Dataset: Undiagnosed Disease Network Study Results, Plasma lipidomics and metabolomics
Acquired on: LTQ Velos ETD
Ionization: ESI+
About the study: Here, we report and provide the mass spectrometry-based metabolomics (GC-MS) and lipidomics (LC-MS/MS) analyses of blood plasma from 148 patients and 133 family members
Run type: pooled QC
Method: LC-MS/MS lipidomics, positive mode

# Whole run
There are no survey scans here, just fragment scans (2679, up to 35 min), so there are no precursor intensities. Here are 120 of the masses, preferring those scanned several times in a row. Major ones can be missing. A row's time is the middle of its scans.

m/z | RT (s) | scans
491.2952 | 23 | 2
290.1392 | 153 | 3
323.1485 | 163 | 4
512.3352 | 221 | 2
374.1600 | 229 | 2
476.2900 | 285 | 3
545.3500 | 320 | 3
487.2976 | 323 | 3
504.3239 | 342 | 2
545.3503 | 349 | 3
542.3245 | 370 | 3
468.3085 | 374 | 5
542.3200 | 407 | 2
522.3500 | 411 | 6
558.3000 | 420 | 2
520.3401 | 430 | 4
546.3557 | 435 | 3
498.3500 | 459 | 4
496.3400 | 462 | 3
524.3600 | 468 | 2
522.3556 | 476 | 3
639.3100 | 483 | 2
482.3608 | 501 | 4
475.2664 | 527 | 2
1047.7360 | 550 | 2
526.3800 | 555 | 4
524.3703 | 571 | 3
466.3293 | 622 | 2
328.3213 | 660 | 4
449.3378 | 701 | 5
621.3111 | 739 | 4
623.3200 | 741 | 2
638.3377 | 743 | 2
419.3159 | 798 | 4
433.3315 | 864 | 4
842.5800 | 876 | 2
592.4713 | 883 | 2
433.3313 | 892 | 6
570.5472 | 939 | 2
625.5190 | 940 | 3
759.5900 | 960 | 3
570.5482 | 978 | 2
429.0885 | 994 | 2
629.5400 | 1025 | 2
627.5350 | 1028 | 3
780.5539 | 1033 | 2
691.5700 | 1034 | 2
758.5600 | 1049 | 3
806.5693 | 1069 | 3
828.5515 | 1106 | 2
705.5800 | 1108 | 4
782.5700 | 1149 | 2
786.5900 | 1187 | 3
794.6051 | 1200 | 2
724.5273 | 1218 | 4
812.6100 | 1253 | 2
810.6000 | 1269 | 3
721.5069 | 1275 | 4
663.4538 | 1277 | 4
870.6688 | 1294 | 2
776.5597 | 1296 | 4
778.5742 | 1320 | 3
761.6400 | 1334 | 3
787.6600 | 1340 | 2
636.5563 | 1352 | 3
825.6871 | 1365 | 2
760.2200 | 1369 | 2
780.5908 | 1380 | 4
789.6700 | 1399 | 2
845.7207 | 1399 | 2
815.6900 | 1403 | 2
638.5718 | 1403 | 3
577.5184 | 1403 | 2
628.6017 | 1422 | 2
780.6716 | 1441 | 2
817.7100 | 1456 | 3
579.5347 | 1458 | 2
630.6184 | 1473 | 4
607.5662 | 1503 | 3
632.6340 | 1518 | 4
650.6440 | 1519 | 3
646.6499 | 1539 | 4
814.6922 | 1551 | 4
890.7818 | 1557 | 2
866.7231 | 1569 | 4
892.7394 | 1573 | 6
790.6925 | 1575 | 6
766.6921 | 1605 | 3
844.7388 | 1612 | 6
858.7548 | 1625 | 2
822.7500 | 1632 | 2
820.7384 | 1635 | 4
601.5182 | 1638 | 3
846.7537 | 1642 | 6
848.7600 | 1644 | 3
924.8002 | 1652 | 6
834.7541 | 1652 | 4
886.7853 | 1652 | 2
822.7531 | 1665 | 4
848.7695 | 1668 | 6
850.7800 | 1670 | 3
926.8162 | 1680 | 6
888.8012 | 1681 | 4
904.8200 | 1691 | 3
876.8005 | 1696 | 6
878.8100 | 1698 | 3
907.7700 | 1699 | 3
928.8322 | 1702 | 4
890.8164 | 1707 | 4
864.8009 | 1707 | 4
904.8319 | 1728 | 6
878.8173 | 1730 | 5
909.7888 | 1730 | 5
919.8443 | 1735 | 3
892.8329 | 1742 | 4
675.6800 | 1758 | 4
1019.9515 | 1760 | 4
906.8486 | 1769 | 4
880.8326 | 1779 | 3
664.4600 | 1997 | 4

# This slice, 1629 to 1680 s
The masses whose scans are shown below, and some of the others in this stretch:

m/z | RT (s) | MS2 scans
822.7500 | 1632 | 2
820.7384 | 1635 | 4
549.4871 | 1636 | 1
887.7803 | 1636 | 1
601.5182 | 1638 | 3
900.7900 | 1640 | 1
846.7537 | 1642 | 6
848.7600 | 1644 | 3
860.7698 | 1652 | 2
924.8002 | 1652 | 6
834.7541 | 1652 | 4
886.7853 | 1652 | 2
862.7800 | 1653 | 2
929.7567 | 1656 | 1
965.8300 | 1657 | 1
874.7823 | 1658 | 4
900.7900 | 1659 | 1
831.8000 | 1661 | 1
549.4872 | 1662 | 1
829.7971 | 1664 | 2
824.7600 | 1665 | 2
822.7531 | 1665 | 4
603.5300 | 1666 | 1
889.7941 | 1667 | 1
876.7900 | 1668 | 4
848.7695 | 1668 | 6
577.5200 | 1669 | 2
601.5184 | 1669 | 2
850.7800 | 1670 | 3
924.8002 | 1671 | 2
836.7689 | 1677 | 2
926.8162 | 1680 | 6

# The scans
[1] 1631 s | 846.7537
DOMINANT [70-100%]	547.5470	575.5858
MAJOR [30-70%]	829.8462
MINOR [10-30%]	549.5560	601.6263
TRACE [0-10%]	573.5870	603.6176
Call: Ion formula C53H100NO6+; adduct and structure open. A better scan would help confirm this.

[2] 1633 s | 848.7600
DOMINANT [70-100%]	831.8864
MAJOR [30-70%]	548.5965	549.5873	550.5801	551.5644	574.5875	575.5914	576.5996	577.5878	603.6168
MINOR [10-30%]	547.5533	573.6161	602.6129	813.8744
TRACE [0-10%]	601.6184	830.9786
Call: Best ion formula, uncertain: C53H100NO6+. The selected precursor is its M+2 isotope peak.

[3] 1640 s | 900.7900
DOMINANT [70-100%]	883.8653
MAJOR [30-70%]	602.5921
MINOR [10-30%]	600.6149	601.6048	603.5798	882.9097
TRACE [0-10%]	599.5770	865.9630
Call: Best ion formula, uncertain: C57H104NO6+. The selected precursor is its M+2 isotope peak.

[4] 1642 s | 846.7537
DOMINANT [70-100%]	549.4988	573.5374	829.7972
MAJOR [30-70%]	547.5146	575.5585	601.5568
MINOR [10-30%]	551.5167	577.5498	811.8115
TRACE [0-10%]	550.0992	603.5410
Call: Best ion formula, uncertain: C53H100NO6+.

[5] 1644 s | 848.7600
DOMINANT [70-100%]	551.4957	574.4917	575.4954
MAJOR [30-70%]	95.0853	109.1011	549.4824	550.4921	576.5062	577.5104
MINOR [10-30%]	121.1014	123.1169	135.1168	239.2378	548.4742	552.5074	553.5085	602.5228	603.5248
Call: Ion formula C53H100NO6+; adduct and structure open. The selected precursor is its M+2 isotope peak.

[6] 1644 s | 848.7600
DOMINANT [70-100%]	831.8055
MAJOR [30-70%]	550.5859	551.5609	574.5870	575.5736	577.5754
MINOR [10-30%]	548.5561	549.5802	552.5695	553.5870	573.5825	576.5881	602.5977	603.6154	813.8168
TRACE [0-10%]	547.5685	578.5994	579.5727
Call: Best ion formula, uncertain: C53H100NO6+. The selected precursor is its M+2 isotope peak.

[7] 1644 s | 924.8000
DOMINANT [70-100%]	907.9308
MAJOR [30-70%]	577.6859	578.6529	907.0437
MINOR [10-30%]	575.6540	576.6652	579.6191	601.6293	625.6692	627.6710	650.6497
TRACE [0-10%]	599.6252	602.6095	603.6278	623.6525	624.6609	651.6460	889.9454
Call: Best ion formula, uncertain: C59H106NO6+. A better scan would help confirm this.

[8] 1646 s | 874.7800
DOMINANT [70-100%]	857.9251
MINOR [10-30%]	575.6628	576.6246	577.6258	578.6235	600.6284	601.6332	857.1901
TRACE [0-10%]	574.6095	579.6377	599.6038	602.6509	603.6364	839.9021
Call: Best ion formula, uncertain: C55H102NO6+. The selected precursor is its M+2 isotope peak.

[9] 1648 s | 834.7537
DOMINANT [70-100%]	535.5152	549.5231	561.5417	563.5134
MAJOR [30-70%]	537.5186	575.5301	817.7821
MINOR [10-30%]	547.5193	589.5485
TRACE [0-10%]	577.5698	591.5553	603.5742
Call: Ion formula C52H100NO6+; adduct and structure open. A better scan would help confirm this.

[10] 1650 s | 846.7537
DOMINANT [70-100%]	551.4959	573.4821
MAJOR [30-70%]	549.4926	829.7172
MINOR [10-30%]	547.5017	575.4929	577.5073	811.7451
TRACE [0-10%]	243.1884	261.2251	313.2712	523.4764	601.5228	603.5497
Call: Best ion formula, uncertain: C53H100NO6+. A better scan would help confirm this.

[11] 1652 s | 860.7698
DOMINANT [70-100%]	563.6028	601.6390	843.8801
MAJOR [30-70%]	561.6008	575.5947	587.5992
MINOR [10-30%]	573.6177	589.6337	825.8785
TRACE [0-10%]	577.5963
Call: Best ion formula, uncertain: C54H102NO6+. A better scan would help confirm this.

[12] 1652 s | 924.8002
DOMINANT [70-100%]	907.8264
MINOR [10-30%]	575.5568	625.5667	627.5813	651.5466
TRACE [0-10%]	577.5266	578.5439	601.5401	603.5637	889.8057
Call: Fragments: 601.5401 C36H73O6+, 575.5568 C42H71+. Best ion formula, uncertain: C59H106NO6+. Some main peaks are unassigned, so the spectrum may be mixed.

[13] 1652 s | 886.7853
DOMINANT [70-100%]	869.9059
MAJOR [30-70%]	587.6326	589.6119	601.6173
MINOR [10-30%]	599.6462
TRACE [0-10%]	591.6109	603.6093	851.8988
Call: Best ion formula, uncertain: C56H104NO6+.

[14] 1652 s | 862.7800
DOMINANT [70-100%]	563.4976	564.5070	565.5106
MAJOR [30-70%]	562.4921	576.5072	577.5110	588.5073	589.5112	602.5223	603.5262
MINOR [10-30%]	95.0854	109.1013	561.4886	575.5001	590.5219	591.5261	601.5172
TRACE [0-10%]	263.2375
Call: Best ion formula, uncertain: C54H102NO6+. The selected precursor is its M+2 isotope peak.

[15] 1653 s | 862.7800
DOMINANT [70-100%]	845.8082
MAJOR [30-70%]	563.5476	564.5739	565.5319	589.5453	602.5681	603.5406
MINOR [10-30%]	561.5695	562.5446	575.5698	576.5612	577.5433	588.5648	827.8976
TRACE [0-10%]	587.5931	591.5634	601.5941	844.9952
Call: Best ion formula, uncertain: C54H102NO6+. The selected precursor is its M+2 isotope peak.

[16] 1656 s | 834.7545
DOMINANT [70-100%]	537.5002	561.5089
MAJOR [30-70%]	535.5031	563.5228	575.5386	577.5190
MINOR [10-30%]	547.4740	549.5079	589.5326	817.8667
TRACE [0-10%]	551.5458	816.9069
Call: Fragments: 577.5190 C37H69O4+, 561.5089 C33H69O6+. Ion formula C52H100NO6+; adduct and structure open.

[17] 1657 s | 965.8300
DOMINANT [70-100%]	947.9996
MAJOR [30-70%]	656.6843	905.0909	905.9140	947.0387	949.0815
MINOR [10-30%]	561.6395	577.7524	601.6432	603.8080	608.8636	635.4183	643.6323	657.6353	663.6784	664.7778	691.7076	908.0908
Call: Best ion formula, uncertain: C61H109N2O6+. This ion alone may not settle the call.

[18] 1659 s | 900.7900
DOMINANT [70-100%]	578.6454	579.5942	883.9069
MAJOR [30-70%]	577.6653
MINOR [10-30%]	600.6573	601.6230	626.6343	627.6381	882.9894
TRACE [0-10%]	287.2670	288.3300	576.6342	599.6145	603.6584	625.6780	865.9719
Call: Best ion formula, uncertain: C57H104NO6+. The selected precursor is its M+2 isotope peak.

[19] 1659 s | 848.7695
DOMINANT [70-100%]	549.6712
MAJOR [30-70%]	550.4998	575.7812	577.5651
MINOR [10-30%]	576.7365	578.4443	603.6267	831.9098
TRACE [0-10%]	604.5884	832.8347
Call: Ion formula C53H102NO6+; adduct and structure open. A better scan would help confirm this.

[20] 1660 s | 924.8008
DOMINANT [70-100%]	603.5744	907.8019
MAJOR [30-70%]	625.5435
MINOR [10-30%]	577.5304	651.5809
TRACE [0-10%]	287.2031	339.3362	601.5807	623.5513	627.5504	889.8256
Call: Ion formula C59H106NO6+; adduct and structure open. A better scan would help confirm this. Estimated probability 0.97.

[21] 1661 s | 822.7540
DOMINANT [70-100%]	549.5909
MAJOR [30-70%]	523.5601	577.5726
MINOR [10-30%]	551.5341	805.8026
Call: Best ion formula, uncertain: C51H100NO6+. A better scan would help confirm this.

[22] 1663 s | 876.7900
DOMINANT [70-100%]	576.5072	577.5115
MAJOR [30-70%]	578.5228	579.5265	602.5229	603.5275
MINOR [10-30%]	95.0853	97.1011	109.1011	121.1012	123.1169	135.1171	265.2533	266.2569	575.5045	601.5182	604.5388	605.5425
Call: Best ion formula, uncertain: C55H104NO6+. The selected precursor is its M+2 isotope peak.

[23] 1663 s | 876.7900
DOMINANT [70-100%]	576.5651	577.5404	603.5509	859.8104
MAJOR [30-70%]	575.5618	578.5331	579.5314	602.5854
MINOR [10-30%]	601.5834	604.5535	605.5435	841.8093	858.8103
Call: Best ion formula, uncertain: C55H104NO6+. The selected precursor is its M+2 isotope peak.

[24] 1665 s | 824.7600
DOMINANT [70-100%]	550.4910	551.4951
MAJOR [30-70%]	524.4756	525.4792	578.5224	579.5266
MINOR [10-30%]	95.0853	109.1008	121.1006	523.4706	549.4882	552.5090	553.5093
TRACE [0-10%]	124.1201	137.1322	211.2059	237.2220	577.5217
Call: Best ion formula, uncertain: C51H100NO6+. The selected precursor is its M+2 isotope peak.

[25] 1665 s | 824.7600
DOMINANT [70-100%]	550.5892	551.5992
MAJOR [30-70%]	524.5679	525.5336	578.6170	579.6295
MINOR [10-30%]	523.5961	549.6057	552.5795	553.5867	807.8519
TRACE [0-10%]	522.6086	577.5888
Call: Best ion formula, uncertain: C51H100NO6+. The selected precursor is its M+2 isotope peak.

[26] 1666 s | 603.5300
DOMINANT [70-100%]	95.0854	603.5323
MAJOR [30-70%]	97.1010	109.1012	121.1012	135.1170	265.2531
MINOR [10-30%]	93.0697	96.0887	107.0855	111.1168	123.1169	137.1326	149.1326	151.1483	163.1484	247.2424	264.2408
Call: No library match. Formula candidates: C34H71N2O6+ 0.60. If C34H71N2O6+: fragments: 265.2531 C18H33O+, 135.1170 C10H15+, 121.1012 C9H13+, 109.1012 C8H13+, 97.1010 C7H13+, 95.0854 C7H11+.

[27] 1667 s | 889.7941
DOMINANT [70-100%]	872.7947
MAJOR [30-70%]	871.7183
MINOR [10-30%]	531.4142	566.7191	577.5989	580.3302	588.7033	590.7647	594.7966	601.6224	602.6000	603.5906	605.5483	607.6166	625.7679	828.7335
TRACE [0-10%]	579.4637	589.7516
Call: Best ion formula, uncertain: C55H105N2O6+. This ion alone may not settle the call.

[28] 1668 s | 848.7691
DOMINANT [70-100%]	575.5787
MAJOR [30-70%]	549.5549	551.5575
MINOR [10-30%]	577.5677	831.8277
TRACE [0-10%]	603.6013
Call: Ion formula C53H102NO6+; adduct and structure open. A better scan would help confirm this.

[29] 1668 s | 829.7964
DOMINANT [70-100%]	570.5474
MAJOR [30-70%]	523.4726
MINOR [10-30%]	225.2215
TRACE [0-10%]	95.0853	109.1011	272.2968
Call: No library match. Formula: undetermined. Small ions: 109.1011 C8H13+, 95.0853 C7H11+.

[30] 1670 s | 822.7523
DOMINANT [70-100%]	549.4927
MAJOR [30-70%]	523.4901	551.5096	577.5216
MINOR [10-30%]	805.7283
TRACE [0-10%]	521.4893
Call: Fragment formulas: 805.7283 C51H97O6+, 577.5216 C37H69O4+. Ion formula C51H100NO6+; adduct and structure open.

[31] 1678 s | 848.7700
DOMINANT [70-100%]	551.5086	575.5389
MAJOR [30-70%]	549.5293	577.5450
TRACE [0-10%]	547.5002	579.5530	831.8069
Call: Ion formula C53H102NO6+; adduct and structure open. A better scan would help confirm this.

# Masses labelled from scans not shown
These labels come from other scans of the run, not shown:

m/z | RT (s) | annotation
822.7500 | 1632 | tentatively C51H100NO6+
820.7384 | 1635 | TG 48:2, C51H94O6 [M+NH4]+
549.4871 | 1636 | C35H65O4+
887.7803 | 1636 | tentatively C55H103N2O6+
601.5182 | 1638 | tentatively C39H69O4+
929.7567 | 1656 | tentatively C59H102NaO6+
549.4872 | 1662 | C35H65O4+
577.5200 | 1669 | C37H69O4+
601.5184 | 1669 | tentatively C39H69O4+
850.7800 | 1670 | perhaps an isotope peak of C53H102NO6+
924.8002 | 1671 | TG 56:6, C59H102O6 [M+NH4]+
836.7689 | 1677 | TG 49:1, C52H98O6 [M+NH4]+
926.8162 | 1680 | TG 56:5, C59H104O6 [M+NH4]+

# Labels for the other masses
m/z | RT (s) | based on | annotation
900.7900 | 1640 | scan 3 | perhaps an isotope peak of C57H104NO6+
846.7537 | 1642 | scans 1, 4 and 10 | probably C53H100NO6+
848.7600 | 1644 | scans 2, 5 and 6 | perhaps an isotope peak of C53H100NO6+
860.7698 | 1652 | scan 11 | tentatively C54H102NO6+
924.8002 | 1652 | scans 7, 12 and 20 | tentatively C59H106NO6+
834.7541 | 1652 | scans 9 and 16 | probably C52H100NO6+
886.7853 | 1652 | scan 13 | tentatively C56H104NO6+
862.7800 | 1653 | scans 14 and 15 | perhaps an isotope peak of C54H102NO6+
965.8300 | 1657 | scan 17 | tentatively C61H109N2O6+
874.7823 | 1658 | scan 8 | perhaps an isotope peak of C55H102NO6+
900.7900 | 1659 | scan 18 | perhaps an isotope peak of C57H104NO6+
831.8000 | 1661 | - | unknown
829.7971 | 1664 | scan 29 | unknown
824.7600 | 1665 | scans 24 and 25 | perhaps an isotope peak of C51H100NO6+
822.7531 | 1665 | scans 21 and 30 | tentatively C51H100NO6+
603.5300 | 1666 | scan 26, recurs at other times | unknown (perhaps background, or a peak's tail)
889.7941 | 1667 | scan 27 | tentatively C55H105N2O6+
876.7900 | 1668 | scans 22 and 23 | perhaps an isotope peak of C55H104NO6+
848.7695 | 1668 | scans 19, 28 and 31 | probably C53H102NO6+